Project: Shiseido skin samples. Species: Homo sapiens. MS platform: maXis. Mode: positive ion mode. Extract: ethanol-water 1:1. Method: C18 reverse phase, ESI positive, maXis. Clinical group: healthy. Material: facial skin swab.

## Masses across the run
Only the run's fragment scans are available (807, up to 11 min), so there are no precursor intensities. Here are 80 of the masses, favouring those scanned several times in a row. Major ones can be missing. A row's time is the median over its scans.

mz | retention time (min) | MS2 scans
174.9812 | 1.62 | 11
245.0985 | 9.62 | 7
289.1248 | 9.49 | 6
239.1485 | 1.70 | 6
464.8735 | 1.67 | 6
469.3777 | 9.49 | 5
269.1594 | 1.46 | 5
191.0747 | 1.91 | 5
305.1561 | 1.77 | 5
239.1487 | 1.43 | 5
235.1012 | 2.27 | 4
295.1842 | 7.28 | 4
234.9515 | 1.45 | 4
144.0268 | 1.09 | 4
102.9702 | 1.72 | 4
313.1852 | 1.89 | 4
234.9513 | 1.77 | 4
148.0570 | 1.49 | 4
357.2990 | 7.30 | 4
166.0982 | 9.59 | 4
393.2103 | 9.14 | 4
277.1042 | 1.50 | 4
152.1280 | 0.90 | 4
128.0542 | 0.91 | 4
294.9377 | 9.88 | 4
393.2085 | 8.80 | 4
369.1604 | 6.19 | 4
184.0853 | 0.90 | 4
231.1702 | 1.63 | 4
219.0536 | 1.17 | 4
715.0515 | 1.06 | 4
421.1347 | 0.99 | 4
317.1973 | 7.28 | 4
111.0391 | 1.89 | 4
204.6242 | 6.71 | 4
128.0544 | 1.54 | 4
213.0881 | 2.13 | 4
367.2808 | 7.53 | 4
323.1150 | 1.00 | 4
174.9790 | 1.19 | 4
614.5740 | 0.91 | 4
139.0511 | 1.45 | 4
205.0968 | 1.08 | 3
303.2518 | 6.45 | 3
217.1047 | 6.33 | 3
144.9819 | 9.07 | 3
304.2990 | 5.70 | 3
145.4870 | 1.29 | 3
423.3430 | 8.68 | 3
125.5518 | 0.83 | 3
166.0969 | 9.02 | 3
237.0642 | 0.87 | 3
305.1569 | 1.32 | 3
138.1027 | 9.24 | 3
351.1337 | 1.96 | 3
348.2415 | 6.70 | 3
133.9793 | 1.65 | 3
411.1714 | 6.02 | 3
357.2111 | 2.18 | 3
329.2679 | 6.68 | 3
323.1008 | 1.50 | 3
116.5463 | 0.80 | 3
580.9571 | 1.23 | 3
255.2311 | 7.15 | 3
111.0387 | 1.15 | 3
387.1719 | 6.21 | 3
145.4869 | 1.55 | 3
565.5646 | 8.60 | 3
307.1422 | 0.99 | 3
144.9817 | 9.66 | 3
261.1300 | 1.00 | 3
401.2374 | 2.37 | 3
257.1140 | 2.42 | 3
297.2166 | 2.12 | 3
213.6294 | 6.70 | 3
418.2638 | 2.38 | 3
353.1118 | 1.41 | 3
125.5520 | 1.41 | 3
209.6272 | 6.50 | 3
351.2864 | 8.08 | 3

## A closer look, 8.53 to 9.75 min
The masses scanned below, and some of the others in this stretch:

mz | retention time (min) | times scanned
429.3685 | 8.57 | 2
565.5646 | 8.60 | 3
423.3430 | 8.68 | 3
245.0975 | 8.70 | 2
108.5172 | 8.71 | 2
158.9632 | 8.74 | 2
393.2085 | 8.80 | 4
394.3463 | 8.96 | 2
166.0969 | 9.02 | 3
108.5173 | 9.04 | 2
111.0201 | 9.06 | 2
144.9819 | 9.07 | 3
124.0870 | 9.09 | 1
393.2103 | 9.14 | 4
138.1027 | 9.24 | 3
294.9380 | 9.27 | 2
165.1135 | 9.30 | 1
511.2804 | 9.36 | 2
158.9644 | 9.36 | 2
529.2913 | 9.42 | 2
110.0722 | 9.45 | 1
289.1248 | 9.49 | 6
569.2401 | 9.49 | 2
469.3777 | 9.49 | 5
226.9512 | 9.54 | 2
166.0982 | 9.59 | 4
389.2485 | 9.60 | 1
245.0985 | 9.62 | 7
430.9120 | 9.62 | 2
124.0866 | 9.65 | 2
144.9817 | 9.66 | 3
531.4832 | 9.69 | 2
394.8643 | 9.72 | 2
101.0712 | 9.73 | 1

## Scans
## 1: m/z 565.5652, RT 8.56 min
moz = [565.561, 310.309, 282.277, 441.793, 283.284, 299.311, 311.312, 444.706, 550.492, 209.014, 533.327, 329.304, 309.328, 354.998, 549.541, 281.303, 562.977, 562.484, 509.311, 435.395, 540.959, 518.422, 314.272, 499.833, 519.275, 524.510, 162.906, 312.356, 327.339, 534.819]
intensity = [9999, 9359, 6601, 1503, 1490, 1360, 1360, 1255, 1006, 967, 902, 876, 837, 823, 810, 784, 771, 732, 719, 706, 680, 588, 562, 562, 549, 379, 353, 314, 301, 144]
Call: Likely N-[2-(hexadecanoylamino)ethyl]octadecanamide, CCCCCCCCCCCCCCCCCC(=O)NCCNC(=O)CCCCCCCCCCCCCCC or a close isomer (C36H72N2O2, [M+H]+). This scan alone may not settle the call.

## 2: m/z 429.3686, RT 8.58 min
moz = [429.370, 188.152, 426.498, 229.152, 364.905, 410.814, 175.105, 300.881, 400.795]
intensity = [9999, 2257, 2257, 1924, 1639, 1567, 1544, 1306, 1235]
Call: Tentative composition C29H49O2+. This scan alone may not settle the call. Some main peaks are unassigned, so the spectrum may be mixed.

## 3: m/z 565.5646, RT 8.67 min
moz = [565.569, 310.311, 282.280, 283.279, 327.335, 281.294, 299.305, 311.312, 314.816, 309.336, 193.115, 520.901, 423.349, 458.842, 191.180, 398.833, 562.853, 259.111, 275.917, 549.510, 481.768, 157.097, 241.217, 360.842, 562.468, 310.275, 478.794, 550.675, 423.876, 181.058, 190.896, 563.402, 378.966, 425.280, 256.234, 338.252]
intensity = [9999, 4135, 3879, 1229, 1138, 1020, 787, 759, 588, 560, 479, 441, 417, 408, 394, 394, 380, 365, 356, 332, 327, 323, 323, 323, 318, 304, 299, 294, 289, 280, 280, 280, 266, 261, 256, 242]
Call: Likely N-[2-(hexadecanoylamino)ethyl]octadecanamide, CCCCCCCCCCCCCCCCCC(=O)NCCNC(=O)CCCCCCCCCCCCCCC or a close isomer (C36H72N2O2, [M+H]+). This scan alone may not settle the call.

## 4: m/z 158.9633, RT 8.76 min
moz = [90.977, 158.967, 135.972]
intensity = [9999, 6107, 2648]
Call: Likely salt cluster ion. This scan alone may not settle the call.

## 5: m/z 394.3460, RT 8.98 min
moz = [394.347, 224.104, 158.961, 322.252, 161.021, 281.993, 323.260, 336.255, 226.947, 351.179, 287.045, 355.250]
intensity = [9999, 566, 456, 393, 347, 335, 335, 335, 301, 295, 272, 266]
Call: Tentative composition C28H44N+. This scan alone may not settle the call.

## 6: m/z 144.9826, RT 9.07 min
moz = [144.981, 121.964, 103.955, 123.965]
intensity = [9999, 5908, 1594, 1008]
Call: Likely inorganic or metal-containing ion.

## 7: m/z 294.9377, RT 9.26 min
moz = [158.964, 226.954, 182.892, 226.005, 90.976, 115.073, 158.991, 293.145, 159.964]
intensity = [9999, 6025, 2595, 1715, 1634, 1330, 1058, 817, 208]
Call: Likely salt cluster ion.

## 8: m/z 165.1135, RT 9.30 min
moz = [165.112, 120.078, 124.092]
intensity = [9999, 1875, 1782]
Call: Composition C8H13N4+; not identified further. This scan alone may not settle the call.

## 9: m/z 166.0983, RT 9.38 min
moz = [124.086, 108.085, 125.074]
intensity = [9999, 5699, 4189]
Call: Composition C8H12N3O+; not identified further. This scan alone may not settle the call.

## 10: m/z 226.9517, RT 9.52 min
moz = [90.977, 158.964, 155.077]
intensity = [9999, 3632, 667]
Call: Likely salt cluster ion. This scan alone may not settle the call.

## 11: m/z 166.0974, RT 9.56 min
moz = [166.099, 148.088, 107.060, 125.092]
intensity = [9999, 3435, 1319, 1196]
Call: Ion C8H12N3O+, likely [M+H]+ of C8H11N3O; structure open.
Chance of each structure for C8H11N3O [M+H]+: Cc1cc(C2CC2O)nc(N)n1 (in silico), p=0.06 | N-methyl-4-(methylamino)pyridine-2-carboxamide, CNC(=O)c1cc(NC)ccn1, p=0.06 | N-(2,4-diaminophenyl)acetamide, CC(=O)Nc1ccc(N)cc1N, p=0.04 | CC(=O)Nc1c(N)cccc1N (in silico), p=0.03 | none of these, p=0.81

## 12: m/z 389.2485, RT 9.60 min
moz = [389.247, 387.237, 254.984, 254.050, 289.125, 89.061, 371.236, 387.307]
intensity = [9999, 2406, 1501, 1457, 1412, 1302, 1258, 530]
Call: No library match. Formula: undetermined. Mass differences fit H2O to 371.236. By mass alone: 89.061 C4H9O2+.

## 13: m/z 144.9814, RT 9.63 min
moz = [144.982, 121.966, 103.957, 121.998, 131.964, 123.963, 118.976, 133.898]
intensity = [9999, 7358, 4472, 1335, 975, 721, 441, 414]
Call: Tentative composition C5H2N2NaS+. This scan alone may not settle the call. Some main peaks are unassigned, so the spectrum may be mixed.

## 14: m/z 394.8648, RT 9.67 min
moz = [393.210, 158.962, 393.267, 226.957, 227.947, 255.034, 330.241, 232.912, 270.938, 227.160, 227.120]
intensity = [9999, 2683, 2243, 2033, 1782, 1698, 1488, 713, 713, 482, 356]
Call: Reads as salt cluster ion (C3H7O8Cl2Na5K+). This scan alone may not settle the call.

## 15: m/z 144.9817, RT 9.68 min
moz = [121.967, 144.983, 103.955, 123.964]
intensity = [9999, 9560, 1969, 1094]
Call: Likely inorganic or metal-containing ion.

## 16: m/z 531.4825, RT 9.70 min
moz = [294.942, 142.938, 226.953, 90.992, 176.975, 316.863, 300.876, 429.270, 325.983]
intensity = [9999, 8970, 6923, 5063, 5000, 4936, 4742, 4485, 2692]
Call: Composition C32H64N2NaO2+; not identified further. This ion alone may not settle the call.

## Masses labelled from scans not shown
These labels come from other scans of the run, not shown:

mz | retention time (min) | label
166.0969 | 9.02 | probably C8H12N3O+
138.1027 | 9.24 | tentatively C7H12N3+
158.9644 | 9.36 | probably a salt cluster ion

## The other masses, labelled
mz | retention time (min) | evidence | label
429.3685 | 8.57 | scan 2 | tentatively C29H49O2+ (the spectrum may be mixed)
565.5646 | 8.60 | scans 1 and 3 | likely N-[2-(hexadecanoylamino)ethyl]octadecanamide or an isomer, C36H72N2O2 [M+H]+, usually a lab contaminant
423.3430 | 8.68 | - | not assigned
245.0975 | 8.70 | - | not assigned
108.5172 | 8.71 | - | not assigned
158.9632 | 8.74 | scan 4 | probably a salt cluster ion
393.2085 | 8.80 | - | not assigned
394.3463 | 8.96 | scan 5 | tentatively C28H44N+
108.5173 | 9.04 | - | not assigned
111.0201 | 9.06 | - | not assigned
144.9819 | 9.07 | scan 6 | probably an inorganic or metal-containing ion
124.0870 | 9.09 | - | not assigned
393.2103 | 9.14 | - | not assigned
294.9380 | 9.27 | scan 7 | probably a salt cluster ion
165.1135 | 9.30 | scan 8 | probably C8H13N4+
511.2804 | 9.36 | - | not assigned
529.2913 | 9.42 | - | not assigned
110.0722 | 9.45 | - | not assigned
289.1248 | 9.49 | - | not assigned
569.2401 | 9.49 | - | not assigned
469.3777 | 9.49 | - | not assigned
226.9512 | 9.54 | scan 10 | probably a salt cluster ion
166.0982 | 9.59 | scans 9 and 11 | probably C8H11N3O [M+H]+
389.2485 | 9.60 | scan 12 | not assigned
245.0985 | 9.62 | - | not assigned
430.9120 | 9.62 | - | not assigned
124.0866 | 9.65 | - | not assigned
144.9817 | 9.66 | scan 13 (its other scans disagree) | tentatively C5H2N2NaS+ (the spectrum may be mixed)
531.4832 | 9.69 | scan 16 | probably C32H64N2NaO2+
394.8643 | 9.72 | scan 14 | probably a salt cluster ion
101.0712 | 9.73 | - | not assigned